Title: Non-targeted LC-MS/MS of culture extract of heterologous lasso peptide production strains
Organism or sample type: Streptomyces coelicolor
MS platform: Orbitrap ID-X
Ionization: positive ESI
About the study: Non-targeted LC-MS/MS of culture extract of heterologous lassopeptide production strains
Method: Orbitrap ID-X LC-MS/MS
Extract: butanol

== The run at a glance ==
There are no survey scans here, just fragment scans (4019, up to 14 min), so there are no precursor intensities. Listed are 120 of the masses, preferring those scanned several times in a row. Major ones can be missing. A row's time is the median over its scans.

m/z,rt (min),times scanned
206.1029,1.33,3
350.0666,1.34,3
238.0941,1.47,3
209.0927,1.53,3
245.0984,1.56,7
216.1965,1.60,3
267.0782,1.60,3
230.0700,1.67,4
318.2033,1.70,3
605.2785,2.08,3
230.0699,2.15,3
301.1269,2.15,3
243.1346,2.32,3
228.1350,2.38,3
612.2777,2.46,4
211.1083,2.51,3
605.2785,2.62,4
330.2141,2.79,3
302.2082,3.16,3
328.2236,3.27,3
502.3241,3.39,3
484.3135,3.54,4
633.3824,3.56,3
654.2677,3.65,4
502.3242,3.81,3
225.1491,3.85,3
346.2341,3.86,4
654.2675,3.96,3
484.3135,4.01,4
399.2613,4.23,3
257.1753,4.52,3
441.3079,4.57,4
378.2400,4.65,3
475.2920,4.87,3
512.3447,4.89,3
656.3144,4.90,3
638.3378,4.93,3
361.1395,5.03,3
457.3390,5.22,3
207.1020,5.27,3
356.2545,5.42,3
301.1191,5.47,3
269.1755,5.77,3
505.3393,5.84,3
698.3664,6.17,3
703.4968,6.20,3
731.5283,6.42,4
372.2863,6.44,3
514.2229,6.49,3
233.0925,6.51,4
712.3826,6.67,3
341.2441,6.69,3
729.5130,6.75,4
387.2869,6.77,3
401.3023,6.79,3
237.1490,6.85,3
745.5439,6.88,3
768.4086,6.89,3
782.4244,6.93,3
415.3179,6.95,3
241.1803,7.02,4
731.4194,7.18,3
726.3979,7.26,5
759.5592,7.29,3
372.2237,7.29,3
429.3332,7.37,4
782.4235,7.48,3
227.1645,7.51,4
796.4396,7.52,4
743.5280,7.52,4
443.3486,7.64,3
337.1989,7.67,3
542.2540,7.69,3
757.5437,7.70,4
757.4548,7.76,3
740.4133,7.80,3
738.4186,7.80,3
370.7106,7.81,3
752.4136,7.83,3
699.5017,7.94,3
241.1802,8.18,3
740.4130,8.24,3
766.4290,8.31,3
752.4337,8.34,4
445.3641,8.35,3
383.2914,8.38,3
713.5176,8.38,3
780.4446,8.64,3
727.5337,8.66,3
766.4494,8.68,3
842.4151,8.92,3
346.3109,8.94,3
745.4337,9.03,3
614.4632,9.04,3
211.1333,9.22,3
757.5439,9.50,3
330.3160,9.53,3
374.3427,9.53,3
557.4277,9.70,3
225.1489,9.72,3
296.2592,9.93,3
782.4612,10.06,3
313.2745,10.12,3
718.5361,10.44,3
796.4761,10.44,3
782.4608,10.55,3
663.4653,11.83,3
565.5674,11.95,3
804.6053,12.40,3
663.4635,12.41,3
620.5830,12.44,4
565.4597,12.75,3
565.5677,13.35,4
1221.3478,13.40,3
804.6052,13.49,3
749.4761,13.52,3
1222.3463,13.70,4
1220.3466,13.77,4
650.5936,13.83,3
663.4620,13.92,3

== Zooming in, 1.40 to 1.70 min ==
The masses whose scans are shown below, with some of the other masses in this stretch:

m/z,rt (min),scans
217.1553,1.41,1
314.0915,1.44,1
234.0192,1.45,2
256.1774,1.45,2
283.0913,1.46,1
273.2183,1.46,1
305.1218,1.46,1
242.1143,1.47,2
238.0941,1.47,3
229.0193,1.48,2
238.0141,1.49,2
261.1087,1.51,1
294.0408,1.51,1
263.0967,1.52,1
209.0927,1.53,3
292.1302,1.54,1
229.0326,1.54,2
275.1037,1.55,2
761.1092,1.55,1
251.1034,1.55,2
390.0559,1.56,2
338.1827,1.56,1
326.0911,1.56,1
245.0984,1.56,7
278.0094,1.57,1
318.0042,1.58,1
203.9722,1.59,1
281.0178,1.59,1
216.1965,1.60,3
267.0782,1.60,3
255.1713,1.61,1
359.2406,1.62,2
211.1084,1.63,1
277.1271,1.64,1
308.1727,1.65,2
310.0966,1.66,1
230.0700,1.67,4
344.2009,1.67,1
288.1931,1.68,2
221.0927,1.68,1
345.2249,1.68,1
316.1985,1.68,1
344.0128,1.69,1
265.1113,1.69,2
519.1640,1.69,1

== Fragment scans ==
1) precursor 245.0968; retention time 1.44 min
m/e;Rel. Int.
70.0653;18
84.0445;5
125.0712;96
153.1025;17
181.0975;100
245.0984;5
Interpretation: C10H17N2O3S+; most likely C10H16N2O3S as [M+H]+. No structure assigned.
Structure candidates for C10H16N2O3S [M+H]+, most likely first:
Cyclo(L-Pro-OMet), C[S+]([O-])CCC1NC(=O)C2CCCN2C1=O 49%
none of these 51%
Fragment ions:
245.0984: precursor
181.0975: C9H13N2O2+ loss of CH4OS
153.1025: C8H13N2O+ loss of C2H4O2S
125.0712: C6H9N2O+ loss of C4H8O2S
84.0445: C4H6NO+ loss of C6H11NO2S
70.0653: C4H8N+ loss of C6H9NO3S

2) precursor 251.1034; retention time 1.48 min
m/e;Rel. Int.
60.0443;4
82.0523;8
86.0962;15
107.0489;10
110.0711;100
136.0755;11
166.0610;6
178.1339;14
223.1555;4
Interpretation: Ion formula C12H15N2O4+; adduct and structure open. This scan alone may not settle the call. Some main peaks are unassigned, so the spectrum may be mixed.

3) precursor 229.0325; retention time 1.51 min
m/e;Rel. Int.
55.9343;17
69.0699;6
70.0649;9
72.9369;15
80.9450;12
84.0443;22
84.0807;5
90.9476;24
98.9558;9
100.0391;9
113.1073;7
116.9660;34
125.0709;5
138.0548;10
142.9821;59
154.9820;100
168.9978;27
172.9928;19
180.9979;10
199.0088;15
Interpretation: Unknown.

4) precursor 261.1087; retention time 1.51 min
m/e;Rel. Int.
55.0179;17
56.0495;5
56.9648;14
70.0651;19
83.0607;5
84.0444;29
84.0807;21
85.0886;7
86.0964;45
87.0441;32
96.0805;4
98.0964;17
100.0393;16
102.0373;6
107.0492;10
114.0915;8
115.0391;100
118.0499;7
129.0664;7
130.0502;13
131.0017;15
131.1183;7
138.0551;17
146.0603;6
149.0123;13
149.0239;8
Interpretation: C10H17N2O6+; most likely C10H16N2O6 as [M+H]+. No structure assigned.
Structure candidates for C10H16N2O6 [M+H]+, most likely first:
COC(=O)CCC(=O)NC(CCC(N)=O)C(=O)O (in silico) 8%
5-amino-2-(4-carboxybutanoylamino)-5-oxopentanoic acid, NC(=O)CCC(NC(=O)CCCC(=O)O)C(=O)O (in silico) 3%
none of these 89%
Fragment ions:
149.0239: C8H5O3+
146.0603: C9H8NO+
138.0551: C7H8NO2+ loss of C3H9NO4
131.1183: C6H15N2O+ loss of C4H2O5
130.0502: C5H8NO3+ loss of C5H9NO3
129.0664: C5H9N2O2+ loss of C5H8O4
118.0499: C4H8NO3+ loss of C6H9NO3
115.0391: C5H7O3+ loss of C5H10N2O3
114.0915: C6H12NO+ loss of C4H5NO5
107.0492: C7H7O+ loss of C3H10N2O5
100.0393: C4H6NO2+ loss of C6H11NO4
98.0964: C6H12N+ loss of C4H5NO6
96.0805: C6H10N+ loss of C4H7NO6
87.0441: C4H7O2+ loss of C6H10N2O4
86.0964: C5H12N+ loss of C5H5NO6
84.0807: C5H10N+ loss of C5H7NO6
84.0444: C4H6NO+ loss of C6H11NO5
83.0607: C4H7N2+ loss of C6H10O6
70.0651: C4H8N+ loss of C6H9NO6
56.0495: C3H6N+
55.0179: C3H3O+

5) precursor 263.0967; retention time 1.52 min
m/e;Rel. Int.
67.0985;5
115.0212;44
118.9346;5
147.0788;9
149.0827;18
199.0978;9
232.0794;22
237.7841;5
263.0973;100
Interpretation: Thiochrome, CC1=C(CCO)SC2=Nc3nc(C)ncc3CN21; C12H14N4OS, [M+H]+. No standard was run.
Structure candidates for C12H14N4OS [M+H]+, most likely first:
Thiochrome, CC1=C(CCO)SC2=Nc3nc(C)ncc3CN21 90%
none of these 10%
Fragment ions:
263.0973: precursor
199.0978: C11H11N4+ loss of CH4OS
149.0827: C7H9N4+ loss of C5H6OS
147.0788: C8H9N3+•
115.0212: C5H7OS+ loss of C7H8N4

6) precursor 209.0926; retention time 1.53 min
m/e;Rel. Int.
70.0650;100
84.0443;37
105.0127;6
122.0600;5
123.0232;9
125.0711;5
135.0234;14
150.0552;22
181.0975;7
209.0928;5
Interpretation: Ion formula C10H13N2O3+; adduct and structure open. Class: Carboxylic acids and derivatives.
Structure candidates, most likely first:
1,7-diazatricyclo[7.3.0.03,7]dodecane-2,6,8-trione, O=C1C2CCC(=O)N2C(=O)C2CCCN12 as [M+H]+ 21%
Cyclo(Pro-Glu), O=C(O)CCC1NC(=O)C2CCCN2C1=O as [M+H-H2O]+ 10%
PyroGlu-Pro, O=C1CCC(C(=O)N2CCCC2C(=O)O)N1 as [M+H-H2O]+ 6%
none of these 63%
Fragment ions:
209.0928: precursor
181.0975: C9H13N2O2+ loss of CO
150.0552: C8H8NO2+ loss of C2H5NO
125.0711: C6H9N2O+ loss of C4H4O2
122.0600: C7H8NO+ loss of C3H5NO2
84.0443: C4H6NO+ loss of C6H7NO2
70.0650: C4H8N+ loss of C6H5NO3

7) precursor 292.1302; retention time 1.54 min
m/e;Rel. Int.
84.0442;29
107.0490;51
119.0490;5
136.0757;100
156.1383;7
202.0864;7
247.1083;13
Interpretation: Ion formula C14H18N3O4+; adduct and structure open.
Structure candidates for C14H17N3O4 [M+H]+, most likely first:
NC(=O)CCC1NC(=O)C(Cc2ccc(O)cc2)NC1=O (in silico) 12%
none of these 88%
Fragment ions:
247.1083: C13H15N2O3+ loss of CH3NO
202.0864: C12H12NO2+ loss of C2H6N2O2
136.0757: C8H10NO+ loss of C6H8N2O3
119.0490: C8H7O+ loss of C6H11N3O3
107.0490: C7H7O+ loss of C7H11N3O3
84.0442: C4H6NO+

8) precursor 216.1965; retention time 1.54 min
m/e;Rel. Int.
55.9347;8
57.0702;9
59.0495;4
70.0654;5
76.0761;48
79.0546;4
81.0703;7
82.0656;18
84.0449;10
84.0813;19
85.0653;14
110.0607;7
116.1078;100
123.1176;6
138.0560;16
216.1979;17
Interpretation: C12H26NO2+; most likely C12H25NO2 as [M+H]+. No structure assigned.
Structure candidates for C12H25NO2 [M+H]+, most likely first:
1-(2-methoxyethyl)-2,2,6,6-tetramethylpiperidin-4-ol, COCCN1C(C)(C)CC(O)CC1(C)C 40%
none of these 60%
Fragment ions:
216.1979: precursor
123.1176: C9H15+
116.1078: C6H14NO+ loss of C6H12O
85.0653: C5H9O+ loss of C7H17NO
84.0813: C5H10N+ loss of C7H16O2
84.0449: C4H6NO+
82.0656: C5H8N+
81.0703: C6H9+
79.0546: C6H7+
76.0761: C3H10NO+ loss of C9H16O
70.0654: C4H8N+ loss of C8H18O2
59.0495: C3H7O+ loss of C9H19NO
57.0702: C4H9+ loss of C8H17NO2

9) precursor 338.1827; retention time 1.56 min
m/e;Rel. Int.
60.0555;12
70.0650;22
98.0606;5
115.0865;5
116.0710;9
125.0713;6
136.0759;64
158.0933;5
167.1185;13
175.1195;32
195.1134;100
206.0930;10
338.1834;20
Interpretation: C15H24N5O4+; most likely C15H23N5O4 as [M+H]+. No structure assigned.
Fragment ions:
338.1834: precursor
206.0930: C10H12N3O2+ loss of C5H12N2O2
195.1134: C10H15N2O2+ loss of C5H9N3O2
175.1195: C6H15N4O2+ loss of C9H9NO2
167.1185: C9H15N2O+ loss of C6H9N3O3
158.0933: C6H12N3O2+ loss of C9H12N2O2
136.0759: C8H10NO+
125.0713: C6H9N2O+
116.0710: C5H10NO2+
115.0865: C5H11N2O+
98.0606: C5H8NO+
70.0650: C4H8N+

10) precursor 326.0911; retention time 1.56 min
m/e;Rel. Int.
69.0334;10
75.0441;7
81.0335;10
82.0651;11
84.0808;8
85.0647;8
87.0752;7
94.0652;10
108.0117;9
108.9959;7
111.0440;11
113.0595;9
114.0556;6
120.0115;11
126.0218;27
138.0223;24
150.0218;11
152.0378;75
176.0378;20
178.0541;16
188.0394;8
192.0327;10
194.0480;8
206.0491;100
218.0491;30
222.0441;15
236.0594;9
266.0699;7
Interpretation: Tentative composition C11H20NO8S+.
Fragment ions:
266.0699: C9H16NO6S+ loss of C2H4O2
236.0594: C8H14NO5S+ loss of C3H6O3
222.0441: C7H12NO5S+ loss of C4H8O3
218.0491: C8H12NO4S+ loss of C3H8O4
206.0491: C7H12NO4S+ loss of C4H8O4
194.0480: C6H12NO4S+ loss of C5H8O4
192.0327: C6H10NO4S+ loss of C5H10O4
188.0394: C3H10NO8+ loss of C8H10S
178.0541: C6H12NO3S+ loss of C5H8O5
176.0378: C6H10NO3S+ loss of C5H10O5
152.0378: C4H10NO3S+ loss of C7H10O5
150.0218: C4H8NO3S+ loss of C7H12O5
138.0223: C3H8NO3S+ loss of C8H12O5
126.0218: C2H8NO3S+
120.0115: C3H6NO2S+
114.0556: C5H8NO2+
113.0595: C6H9O2+
111.0440: C6H7O2+
108.9959: C2H5O3S+
108.0117: C2H6NO2S+
94.0652: C6H8N+
85.0647: C5H9O+
84.0808: C5H10N+
82.0651: C5H8N+
81.0335: C5H5O+
75.0441: C3H7O2+
69.0334: C4H5O+

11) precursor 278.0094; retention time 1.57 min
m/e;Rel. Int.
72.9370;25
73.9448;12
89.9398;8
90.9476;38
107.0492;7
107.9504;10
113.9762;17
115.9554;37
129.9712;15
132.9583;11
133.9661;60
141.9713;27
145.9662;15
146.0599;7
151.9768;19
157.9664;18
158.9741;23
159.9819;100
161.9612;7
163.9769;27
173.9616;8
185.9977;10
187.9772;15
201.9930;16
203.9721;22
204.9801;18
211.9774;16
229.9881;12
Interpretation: Likely inorganic or metal-containing ion.

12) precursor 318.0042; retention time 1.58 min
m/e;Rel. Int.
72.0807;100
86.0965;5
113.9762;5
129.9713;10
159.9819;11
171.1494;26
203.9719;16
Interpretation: Small ions: 72.0807 C4H10N+.

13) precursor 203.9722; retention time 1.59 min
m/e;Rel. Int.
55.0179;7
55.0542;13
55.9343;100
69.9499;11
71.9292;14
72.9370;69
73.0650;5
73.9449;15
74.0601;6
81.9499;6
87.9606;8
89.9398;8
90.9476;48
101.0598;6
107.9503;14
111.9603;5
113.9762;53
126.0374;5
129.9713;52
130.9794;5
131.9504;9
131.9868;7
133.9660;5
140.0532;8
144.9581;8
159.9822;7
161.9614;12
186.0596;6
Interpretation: Likely inorganic or metal-containing ion.

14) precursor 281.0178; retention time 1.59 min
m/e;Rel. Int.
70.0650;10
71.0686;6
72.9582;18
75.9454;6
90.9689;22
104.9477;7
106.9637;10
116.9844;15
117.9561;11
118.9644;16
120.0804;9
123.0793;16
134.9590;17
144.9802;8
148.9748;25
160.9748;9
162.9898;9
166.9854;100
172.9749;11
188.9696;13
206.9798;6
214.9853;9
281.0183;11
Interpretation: Likely inorganic or metal-containing ion.

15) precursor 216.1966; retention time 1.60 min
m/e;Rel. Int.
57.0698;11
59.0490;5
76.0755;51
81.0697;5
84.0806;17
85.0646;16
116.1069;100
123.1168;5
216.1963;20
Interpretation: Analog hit: 4-Hydroxy-1-(2-hydroxyethyl)-2,2,6,6-tetramethylpiperidine | CC1(C)CC(O)CC(C)(C)N1CCO | [M+H]+ | delta +14.0157 | +CH2. Ion C12H26NO2+, neutral C12H25NO2. Reads as one more CH2 (methylated form or homolog). The link is tentative.
Fragment ions:
216.1963: precursor
123.1168: C9H15+
116.1069: C6H14NO+ loss of C6H12O
85.0646: C5H9O+ loss of C7H17NO
84.0806: C5H10N+ loss of C7H16O2
81.0697: C6H9+
76.0755: C3H10NO+ loss of C9H16O
59.0490: C3H7O+ loss of C9H19NO
57.0698: C4H9+ loss of C8H17NO2

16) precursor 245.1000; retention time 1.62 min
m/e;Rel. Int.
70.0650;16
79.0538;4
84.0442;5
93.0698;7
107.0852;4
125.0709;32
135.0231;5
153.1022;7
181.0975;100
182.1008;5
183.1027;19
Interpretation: Small ions: 153.1022 C8H13N2O+, 125.0709 C6H9N2O+, 93.0698 C7H9+, 70.0650 C4H8N+. Possible markers: 70.0650 (proline immonium).

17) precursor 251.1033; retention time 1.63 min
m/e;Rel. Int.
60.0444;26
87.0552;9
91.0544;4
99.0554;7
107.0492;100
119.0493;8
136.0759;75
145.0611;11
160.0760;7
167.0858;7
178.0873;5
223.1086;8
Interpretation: C12H15N2O4+; most likely C12H14N2O4 as [M+H]+. No structure assigned. Class: Carboxylic acids and derivatives.
Structure candidates, most likely first:
Cyclo-(D-seryl-tyrosyl), O=C1NC(Cc2ccc(O)cc2)C(=O)NC1CO as [M+H]+ 46%
Ser-Tyr, NC(CO)C(=O)NC(Cc1ccc(O)cc1)C(=O)O as [M+H-H2O]+ 5%
none of these 49%
Fragment ions:
223.1086: C11H15N2O3+ loss of CO
178.0873: C10H12NO2+ loss of C2H3NO2
160.0760: C10H10NO+ loss of C2H5NO3
145.0611: C5H9N2O3+ loss of C7H6O
136.0759: C8H10NO+ loss of C4H5NO3
119.0493: C8H7O+ loss of C4H8N2O3
107.0492: C7H7O+ loss of C5H8N2O3
99.0554: C4H7N2O+ loss of C8H8O3
91.0544: C7H7+ loss of C5H8N2O4
87.0552: C3H7N2O+ loss of C9H8O3
60.0444: C2H6NO+ loss of C10H9NO3

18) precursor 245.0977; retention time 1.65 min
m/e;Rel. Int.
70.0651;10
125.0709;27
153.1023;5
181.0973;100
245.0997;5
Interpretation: No confident match or formula.

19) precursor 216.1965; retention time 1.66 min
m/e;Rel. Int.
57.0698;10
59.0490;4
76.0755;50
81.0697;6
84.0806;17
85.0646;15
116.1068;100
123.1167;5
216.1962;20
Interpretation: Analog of 4-Hydroxy-1-(2-hydroxyethyl)-2,2,6,6-tetramethylpiperidine (CC1(C)CC(O)CC(C)(C)N1CCO); mass difference +14.0157, +CH2. That gives C12H25NO2 ([M+H]+). Most simply one more CH2 (methylated form or homolog), position undetermined. The scaffold is a hypothesis.
Fragment ions:
216.1962: precursor
123.1167: C9H15+
116.1068: C6H14NO+ loss of C6H12O
85.0646: C5H9O+ loss of C7H17NO
84.0806: C5H10N+ loss of C7H16O2
81.0697: C6H9+
76.0755: C3H10NO+ loss of C9H16O
59.0490: C3H7O+ loss of C9H19NO
57.0698: C4H9+ loss of C8H17NO2

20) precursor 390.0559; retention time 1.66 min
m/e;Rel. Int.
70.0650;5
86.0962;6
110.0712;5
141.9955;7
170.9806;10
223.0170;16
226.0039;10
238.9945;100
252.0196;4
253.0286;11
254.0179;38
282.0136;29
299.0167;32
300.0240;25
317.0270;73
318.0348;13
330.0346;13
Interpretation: Losses from the precursor: C2H4O2 to 330.0346. Small ions: 110.0712 C5H8N3+, 86.0962 C5H12N+, 70.0650 C4H8N+.

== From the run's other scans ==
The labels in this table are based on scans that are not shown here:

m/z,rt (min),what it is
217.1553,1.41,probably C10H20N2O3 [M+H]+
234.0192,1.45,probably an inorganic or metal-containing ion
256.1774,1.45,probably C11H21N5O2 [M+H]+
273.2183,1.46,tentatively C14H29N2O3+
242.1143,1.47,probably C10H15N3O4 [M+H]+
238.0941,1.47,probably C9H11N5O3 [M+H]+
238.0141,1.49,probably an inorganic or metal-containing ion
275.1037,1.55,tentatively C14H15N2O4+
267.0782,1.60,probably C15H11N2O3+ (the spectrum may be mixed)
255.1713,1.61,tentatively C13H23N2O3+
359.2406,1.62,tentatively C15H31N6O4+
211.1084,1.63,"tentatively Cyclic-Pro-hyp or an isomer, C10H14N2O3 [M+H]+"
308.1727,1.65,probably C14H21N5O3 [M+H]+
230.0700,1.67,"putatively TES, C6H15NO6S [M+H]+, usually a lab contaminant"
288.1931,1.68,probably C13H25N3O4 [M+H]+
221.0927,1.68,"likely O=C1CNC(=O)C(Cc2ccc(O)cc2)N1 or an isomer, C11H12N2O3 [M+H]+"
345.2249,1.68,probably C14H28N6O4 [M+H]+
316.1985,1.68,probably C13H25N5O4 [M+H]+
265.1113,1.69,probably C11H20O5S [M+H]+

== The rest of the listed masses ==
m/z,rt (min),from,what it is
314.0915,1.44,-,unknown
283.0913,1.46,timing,probably [M+Na]+ of the molecule that gives 261.1087 (C10H16N2O6)
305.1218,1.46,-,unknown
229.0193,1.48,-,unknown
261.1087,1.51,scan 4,probably C10H16N2O6 [M+H]+
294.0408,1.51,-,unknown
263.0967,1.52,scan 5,"Thiochrome, C12H14N4OS [M+H]+"
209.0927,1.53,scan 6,C10H13N2O3+
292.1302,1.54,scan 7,C14H18N3O4+
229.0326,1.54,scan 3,unknown
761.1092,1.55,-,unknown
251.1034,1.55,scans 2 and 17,probably C12H14N2O4 [M+H]+
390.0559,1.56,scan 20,unknown
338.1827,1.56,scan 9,probably C15H23N5O4 [M+H]+
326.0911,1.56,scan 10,tentatively C11H20NO8S+
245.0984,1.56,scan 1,probably C10H16N2O3S [M+H]+
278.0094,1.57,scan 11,probably an inorganic or metal-containing ion
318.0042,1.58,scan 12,unknown
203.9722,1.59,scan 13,probably an inorganic or metal-containing ion
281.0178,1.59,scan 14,probably an inorganic or metal-containing ion
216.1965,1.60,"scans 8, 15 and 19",probably C12H25NO2 [M+H]+
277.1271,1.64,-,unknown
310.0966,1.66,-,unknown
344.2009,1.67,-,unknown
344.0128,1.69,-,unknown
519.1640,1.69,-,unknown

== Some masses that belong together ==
- At 1.51 min, 2 masses probably come from one molecule, C10H16N2O6: 261.1087 [M+H]+ and 283.0913 [M+Na]+.